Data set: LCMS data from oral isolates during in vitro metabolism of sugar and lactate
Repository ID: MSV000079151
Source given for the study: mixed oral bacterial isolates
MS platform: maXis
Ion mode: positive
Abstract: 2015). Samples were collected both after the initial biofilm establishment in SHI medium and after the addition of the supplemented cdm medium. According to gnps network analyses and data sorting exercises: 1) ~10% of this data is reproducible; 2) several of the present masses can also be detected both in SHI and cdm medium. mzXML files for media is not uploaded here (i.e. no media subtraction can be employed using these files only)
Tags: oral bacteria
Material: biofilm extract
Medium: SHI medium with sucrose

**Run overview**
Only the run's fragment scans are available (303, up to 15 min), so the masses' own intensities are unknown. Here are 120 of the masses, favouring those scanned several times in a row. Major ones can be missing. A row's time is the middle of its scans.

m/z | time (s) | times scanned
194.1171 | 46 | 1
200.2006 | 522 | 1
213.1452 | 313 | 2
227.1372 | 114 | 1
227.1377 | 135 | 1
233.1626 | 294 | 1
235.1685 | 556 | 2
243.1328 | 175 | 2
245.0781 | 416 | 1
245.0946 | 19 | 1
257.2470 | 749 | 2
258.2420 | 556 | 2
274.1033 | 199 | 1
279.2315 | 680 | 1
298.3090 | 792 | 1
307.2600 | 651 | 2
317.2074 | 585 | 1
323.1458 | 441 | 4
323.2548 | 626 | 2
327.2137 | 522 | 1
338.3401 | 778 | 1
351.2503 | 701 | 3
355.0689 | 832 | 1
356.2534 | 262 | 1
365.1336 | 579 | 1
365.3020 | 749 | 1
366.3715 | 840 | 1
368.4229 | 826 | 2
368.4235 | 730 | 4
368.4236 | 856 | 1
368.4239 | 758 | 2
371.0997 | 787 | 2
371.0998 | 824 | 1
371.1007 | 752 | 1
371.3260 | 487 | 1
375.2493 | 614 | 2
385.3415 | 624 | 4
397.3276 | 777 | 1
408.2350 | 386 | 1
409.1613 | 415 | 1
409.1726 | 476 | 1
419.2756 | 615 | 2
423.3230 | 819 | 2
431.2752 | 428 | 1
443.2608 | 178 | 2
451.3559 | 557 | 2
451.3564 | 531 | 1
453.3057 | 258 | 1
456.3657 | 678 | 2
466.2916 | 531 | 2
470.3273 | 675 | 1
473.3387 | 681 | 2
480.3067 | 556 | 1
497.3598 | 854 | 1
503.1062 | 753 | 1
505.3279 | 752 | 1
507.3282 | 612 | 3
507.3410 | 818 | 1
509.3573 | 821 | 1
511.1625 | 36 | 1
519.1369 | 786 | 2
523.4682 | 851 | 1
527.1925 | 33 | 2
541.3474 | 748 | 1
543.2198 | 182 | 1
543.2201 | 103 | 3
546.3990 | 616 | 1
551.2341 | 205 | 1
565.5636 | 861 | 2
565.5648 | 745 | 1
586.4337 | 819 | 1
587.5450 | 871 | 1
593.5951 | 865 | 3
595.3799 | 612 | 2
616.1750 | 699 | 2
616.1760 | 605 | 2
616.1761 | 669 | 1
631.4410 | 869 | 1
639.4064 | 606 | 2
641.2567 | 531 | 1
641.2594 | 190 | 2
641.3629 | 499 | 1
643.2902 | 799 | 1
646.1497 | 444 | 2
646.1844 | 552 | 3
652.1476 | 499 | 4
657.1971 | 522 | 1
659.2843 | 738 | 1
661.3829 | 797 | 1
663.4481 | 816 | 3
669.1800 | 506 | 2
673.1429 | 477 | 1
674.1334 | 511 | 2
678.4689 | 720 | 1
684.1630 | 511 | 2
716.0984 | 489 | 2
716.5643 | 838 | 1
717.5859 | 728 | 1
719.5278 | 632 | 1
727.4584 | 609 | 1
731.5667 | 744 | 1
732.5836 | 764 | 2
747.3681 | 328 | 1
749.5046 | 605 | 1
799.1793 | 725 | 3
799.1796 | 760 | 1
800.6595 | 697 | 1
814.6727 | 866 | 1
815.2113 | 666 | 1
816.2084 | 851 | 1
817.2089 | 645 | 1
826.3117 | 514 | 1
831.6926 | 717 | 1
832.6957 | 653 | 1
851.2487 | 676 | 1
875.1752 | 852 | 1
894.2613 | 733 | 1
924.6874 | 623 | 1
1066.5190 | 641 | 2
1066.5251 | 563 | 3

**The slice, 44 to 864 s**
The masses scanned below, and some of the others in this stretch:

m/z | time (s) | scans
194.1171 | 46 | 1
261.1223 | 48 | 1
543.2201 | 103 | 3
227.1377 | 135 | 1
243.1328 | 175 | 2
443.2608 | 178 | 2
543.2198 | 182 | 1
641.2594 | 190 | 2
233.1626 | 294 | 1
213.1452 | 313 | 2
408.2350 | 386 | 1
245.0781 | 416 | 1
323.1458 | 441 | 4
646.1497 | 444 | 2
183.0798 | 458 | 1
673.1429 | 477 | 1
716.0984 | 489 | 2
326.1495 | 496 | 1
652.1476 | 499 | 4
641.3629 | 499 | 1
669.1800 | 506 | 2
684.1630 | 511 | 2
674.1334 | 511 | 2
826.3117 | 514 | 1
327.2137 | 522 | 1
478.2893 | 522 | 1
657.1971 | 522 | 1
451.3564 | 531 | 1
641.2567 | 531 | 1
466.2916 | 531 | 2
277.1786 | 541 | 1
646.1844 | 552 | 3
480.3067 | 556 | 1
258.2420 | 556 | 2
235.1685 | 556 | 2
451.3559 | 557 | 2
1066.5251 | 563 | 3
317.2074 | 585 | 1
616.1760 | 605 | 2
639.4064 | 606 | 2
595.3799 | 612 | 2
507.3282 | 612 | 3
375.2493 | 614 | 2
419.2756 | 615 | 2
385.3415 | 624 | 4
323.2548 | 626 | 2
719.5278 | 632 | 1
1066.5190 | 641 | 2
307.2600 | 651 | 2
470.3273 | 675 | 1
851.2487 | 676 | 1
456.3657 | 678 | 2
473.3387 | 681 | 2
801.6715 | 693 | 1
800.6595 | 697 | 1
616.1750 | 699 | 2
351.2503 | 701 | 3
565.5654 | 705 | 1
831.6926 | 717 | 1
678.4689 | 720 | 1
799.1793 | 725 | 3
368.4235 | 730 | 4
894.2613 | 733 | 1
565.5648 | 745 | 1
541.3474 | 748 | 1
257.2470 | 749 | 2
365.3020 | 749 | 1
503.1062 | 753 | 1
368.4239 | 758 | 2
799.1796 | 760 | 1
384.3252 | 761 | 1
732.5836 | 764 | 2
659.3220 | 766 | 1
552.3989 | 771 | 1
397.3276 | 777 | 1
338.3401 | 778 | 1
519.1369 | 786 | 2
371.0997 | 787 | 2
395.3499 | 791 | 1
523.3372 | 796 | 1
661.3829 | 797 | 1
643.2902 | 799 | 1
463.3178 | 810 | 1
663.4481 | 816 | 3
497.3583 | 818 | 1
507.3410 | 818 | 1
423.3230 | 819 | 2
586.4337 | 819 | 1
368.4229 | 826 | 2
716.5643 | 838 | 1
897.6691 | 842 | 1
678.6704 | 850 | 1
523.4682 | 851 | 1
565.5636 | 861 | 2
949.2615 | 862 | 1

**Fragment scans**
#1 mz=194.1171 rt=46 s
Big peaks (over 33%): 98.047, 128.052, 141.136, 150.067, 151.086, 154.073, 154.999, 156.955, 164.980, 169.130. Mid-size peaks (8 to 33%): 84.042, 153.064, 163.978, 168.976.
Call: Unknown.

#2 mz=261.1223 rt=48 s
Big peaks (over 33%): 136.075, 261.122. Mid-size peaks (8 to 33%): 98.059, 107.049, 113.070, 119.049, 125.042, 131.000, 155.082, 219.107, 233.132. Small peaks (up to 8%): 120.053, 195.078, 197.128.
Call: [M+H]+ of C14H16N2O3; a weak lead is cyclo(tyrosyl-prolyl), O=C1NC(Cc2ccc(O)cc2)C(=O)N2CCCC12 or something close to it.

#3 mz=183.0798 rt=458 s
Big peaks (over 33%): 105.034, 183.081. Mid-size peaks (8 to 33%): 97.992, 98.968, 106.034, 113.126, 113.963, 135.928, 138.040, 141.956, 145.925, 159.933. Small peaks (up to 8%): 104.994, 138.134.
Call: Formula candidates: C13H11O+ 0.11.

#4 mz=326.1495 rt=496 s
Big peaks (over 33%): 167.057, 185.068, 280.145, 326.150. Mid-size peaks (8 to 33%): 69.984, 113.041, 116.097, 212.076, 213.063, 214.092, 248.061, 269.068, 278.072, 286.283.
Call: Tentative composition C18H20N3O3+. A better scan would help confirm this.

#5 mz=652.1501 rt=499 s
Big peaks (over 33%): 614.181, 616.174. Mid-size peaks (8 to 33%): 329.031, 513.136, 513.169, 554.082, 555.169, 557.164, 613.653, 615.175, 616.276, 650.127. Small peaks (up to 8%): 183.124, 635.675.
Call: Neutral losses: HCl to 616.174.

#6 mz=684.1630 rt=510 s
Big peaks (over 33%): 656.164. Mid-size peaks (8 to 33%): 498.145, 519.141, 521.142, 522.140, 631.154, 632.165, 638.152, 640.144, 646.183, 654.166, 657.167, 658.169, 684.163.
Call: Neutral losses: CO to 656.164, CH2O2 to 638.152.

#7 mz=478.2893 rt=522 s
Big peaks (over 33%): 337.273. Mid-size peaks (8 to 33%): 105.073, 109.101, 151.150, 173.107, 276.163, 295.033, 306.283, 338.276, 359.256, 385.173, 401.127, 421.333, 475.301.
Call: Tentative composition C23H45NO7P+. A better scan would help confirm this.

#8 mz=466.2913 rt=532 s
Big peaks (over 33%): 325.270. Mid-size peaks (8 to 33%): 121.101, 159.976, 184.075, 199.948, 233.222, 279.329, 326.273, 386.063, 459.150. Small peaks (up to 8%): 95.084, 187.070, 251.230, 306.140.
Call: Tentative composition C22H45NO7P+. Estimated probability 0.75.
Annotated peaks:
  m/z 95.084 C7H11+
  m/z 121.101 C9H13+
  m/z 325.270 C20H37O3+

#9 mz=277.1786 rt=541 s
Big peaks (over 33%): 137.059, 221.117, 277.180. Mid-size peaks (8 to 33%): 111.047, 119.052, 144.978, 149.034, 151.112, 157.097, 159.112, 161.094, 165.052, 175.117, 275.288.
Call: Tentative composition C17H25O3+. This spectrum alone may not be enough to confirm it.

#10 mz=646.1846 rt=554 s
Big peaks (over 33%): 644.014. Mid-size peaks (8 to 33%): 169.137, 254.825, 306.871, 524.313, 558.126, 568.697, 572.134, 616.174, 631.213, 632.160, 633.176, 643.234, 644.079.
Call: Tentative composition C36H33KNO8+. Another ion of the same compound would help confirm this. Much of the strong signal is not assigned to this ion.

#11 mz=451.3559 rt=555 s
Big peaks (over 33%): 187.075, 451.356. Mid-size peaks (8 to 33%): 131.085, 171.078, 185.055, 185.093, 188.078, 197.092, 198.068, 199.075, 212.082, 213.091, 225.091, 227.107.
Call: Formula candidates: C26H47N2O4+ 0.75. If right, neutral C26H46N2O4, [M+H]+. Under C26H47N2O4+: assigned product ions: 227.107 C15H15O2+, 225.091 C15H13O2+, 213.091 C14H13O2+, 199.075 C13H11O2+, 197.092 C9H13N2O3+, 187.075 C12H11O2+, 185.093 C8H13N2O3+, 185.055 C7H9N2O4+, 171.078 C7H11N2O3+, 131.085 C10H11+.

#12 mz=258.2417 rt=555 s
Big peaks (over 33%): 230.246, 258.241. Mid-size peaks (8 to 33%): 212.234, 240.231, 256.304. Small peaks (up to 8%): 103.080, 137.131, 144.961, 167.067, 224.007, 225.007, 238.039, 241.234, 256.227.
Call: Neutral losses: H2O to 240.231, CO to 230.246, CH2O2 to 212.234. Formula candidates: C15H32NO2+ 0.54. If right, neutral C15H31NO2, [M+H]+. Under C15H32NO2+: fragment formulas: 240.231 C15H30NO+, 230.246 C14H32NO+, 137.131 C10H17+.

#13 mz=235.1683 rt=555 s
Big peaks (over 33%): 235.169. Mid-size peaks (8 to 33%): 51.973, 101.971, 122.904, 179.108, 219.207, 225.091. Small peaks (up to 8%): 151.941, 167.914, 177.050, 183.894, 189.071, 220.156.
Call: Tentative composition C15H23O2+. A better scan would help confirm this.

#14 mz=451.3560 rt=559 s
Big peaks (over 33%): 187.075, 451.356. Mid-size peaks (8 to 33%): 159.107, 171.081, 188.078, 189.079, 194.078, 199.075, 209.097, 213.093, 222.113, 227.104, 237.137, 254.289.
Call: Formula candidates: C26H47N2O4+ 0.71. If right, neutral C26H46N2O4, [M+H]+. Under C26H47N2O4+: assigned product ions: 237.137 C16H17N2+, 222.113 C12H16NO3+, 213.093 C14H13O2+, 209.097 C15H13O+, 199.075 C13H11O2+, 187.075 C12H11O2+, 171.081 C12H11O+.

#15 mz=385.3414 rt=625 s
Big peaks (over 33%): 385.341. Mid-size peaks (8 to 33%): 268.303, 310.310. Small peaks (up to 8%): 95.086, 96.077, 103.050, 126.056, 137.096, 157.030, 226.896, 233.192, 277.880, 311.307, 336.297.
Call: Neutral losses: C2H5NO2 to 310.310.

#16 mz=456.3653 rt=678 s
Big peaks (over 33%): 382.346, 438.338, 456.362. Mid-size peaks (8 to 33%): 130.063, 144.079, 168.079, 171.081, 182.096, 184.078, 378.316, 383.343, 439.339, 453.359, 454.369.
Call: Neutral losses: C6H6 to 378.316. Formula candidates: C26H50NO5+ 0.19.

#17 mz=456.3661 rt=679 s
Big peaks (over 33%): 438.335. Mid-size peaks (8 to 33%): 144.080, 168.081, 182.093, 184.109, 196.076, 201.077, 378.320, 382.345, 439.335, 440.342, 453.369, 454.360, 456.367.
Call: Neutral losses: NH3 to 439.335, C6H6 to 378.320.

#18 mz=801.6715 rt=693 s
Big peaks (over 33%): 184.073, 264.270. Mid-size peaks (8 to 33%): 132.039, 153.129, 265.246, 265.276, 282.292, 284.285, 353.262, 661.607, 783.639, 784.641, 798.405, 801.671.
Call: Neutral losses: NH3 to 784.641. Fragments with one fitting formula: 153.129 C10H17O+.

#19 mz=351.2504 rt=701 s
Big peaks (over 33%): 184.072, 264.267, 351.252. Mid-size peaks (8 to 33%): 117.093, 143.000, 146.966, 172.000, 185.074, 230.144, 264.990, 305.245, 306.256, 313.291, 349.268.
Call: Neutral losses: CH2O2 to 305.245. Fragments with one fitting formula: 117.093 C6H13O2+.

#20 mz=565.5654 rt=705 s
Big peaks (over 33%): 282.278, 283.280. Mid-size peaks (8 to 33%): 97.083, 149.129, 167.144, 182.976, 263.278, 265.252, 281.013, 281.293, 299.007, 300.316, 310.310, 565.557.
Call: Fragments with one fitting formula: 167.144 C11H19O+.

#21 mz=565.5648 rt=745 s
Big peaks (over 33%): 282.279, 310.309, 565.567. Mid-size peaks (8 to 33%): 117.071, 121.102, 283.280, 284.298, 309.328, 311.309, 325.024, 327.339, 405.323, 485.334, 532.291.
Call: Fragments with one fitting formula: 121.102 C9H13+.

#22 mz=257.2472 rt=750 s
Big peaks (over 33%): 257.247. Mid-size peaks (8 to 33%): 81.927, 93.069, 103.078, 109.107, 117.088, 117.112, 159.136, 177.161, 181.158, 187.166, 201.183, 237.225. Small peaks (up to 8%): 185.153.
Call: Tentative composition C16H33O2+. A better scan would help confirm this.

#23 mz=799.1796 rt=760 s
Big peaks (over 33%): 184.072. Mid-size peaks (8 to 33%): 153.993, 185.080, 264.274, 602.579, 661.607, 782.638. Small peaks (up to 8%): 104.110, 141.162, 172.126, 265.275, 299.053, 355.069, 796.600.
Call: Fragments with one fitting formula: 141.162 C10H21+.

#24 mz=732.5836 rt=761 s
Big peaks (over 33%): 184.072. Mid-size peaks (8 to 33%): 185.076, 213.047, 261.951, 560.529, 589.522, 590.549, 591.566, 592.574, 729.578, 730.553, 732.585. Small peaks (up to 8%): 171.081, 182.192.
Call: Tentative composition C41H83NO7P+. A better scan would help confirm this. Estimated probability 0.71.
Annotated peaks:
  m/z 171.081 C12H11O+
  m/z 182.192 C12H24N+
  m/z 184.072 C5H15NO4P+
  m/z 589.522 C38H69O4+
  m/z 590.549 C38H72NO3+
  m/z 591.566 C39H75O3+
  m/z 732.585 C41H83NO7P+ (precursor)

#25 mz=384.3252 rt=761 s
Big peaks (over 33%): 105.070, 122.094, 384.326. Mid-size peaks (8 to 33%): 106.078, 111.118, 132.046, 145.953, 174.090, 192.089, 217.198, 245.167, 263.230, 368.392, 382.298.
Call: Fragments with one fitting formula: 111.118 C8H15+.

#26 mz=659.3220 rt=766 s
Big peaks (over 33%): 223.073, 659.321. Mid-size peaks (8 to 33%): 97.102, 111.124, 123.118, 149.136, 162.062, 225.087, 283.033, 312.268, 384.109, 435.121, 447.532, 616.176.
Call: Fragments with one fitting formula: 123.118 C9H15+, 97.102 C7H13+.

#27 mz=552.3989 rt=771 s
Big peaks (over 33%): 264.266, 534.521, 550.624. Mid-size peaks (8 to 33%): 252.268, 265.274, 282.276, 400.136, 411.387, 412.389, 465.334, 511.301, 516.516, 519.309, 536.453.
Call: Tentative composition C28H59NO7P+. A better scan would help confirm this.

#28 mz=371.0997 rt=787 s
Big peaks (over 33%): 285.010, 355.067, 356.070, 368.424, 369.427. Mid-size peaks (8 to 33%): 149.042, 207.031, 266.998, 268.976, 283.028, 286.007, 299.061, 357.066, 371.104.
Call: Reads as siloxane background ion. A better scan would help confirm this. Estimated probability 0.88.

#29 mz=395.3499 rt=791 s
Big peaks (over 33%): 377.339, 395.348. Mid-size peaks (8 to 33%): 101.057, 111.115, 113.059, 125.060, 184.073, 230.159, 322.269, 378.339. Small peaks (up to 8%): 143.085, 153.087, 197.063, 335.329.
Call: Neutral losses: H2O to 377.339. Formula candidates: C25H47O3+ 0.72. Under C25H47O3+: assigned product ions: 377.339 C25H45O2+, 335.329 C23H43O+, 143.085 C11H11+, 125.060 C7H9O2+, 113.059 C6H9O2+, 111.115 C8H15+.

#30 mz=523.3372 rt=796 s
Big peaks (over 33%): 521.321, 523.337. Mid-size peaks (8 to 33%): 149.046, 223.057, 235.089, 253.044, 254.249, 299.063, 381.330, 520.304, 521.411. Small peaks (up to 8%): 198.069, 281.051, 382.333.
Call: Reads as siloxane background ion. A better scan would help confirm this. Estimated probability 0.92.

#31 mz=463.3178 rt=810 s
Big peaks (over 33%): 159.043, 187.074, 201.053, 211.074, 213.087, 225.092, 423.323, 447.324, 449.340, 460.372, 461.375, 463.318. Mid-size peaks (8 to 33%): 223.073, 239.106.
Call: Formula candidates: C26H43N2O5+ 0.13.

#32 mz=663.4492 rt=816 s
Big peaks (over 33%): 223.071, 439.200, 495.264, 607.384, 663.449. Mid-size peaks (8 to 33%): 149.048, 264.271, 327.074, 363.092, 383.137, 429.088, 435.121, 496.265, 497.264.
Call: Tentative composition C42H64O4P+. A better scan would help confirm this.

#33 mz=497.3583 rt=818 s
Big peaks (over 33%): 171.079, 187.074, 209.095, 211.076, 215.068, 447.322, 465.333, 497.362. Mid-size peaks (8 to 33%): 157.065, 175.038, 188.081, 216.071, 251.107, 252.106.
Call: Neutral losses: CH4O to 465.333.

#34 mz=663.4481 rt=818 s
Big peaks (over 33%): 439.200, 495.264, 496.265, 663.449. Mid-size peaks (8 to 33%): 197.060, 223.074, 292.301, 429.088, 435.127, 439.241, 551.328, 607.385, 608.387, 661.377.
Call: Tentative composition C42H64O4P+. A better scan would help confirm this.

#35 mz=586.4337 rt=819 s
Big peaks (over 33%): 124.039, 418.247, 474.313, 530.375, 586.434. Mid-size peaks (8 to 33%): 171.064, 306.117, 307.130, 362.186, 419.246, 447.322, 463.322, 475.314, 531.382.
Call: Formula candidates: C32H60NO8+ 0.30.

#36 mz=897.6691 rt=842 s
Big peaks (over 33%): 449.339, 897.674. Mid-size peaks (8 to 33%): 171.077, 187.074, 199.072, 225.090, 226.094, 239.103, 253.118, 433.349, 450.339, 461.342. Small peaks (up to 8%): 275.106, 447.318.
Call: The ion at 449.339 would be the monomer if this is a proton-bound dimer.

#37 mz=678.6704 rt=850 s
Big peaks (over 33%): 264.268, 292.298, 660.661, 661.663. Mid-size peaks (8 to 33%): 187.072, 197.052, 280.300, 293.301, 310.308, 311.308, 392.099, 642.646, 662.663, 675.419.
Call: Neutral losses: H2O to 660.661, 2 H2O to 642.646.

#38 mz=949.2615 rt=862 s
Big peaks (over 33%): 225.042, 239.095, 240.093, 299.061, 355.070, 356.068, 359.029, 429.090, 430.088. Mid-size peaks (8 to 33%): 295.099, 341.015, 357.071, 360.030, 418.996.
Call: Reads as siloxane background ion. Estimated probability 0.95.

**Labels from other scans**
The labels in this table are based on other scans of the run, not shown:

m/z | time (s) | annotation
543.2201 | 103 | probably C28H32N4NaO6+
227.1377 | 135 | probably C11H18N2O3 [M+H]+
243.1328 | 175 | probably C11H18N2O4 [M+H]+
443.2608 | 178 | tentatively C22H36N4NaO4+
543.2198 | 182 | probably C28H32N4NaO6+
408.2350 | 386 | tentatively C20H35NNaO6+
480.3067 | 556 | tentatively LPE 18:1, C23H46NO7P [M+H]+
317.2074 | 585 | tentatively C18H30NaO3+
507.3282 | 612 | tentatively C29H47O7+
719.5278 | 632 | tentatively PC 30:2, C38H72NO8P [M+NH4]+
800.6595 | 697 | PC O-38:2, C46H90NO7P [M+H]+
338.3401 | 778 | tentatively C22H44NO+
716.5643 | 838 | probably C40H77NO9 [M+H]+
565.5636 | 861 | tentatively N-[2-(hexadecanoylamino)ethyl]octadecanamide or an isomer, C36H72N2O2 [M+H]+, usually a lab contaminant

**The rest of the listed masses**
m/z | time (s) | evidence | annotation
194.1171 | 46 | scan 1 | unknown
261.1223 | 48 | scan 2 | tentatively cyclo(tyrosyl-prolyl) or an isomer, C14H16N2O3 [M+H]+
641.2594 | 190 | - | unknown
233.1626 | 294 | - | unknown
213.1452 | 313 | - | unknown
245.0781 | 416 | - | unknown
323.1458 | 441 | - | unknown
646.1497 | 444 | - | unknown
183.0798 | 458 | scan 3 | unknown
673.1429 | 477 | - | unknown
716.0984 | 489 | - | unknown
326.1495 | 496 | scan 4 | tentatively C18H20N3O3+
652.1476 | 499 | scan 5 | unknown
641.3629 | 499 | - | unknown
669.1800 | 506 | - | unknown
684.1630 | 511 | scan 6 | unknown
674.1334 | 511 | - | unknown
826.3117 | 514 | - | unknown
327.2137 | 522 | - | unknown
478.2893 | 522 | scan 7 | tentatively C23H45NO7P+
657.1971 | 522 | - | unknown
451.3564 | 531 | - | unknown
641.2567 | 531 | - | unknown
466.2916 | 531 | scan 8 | tentatively C22H45NO7P+
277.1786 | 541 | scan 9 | tentatively C17H25O3+
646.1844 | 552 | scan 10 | tentatively C36H33KNO8+ (the spectrum may be mixed)
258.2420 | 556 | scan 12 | unknown
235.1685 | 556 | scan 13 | tentatively C15H23O2+
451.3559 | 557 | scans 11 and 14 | unknown
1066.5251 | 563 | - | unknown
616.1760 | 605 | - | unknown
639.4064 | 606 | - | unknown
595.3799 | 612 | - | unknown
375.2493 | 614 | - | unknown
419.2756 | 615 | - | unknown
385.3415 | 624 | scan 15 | unknown
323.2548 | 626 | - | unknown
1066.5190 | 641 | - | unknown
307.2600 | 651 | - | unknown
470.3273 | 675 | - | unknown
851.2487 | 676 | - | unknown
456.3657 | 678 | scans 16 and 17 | unknown
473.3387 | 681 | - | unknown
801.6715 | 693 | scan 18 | unknown
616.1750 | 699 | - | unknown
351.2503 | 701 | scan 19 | unknown
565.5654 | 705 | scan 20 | unknown
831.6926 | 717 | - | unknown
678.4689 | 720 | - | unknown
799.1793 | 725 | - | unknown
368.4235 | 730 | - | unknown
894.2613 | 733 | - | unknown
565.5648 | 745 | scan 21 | unknown
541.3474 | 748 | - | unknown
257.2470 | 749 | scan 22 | tentatively C16H33O2+
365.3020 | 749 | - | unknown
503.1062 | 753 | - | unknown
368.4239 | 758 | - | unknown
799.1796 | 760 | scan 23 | unknown
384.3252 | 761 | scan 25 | unknown
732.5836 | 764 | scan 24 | tentatively C41H83NO7P+
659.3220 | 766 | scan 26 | unknown
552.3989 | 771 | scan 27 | tentatively C28H59NO7P+
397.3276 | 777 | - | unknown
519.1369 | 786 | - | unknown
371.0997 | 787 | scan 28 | probably a siloxane background ion
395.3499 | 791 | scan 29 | unknown
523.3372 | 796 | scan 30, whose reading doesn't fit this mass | unknown
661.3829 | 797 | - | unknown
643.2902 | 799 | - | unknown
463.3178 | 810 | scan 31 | unknown
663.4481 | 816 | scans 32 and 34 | tentatively C42H64O4P+
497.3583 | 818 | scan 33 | unknown
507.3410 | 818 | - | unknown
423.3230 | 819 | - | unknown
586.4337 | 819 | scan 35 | unknown
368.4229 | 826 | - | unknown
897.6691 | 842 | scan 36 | unknown
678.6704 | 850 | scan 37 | unknown
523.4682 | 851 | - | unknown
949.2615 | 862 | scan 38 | probably a siloxane background ion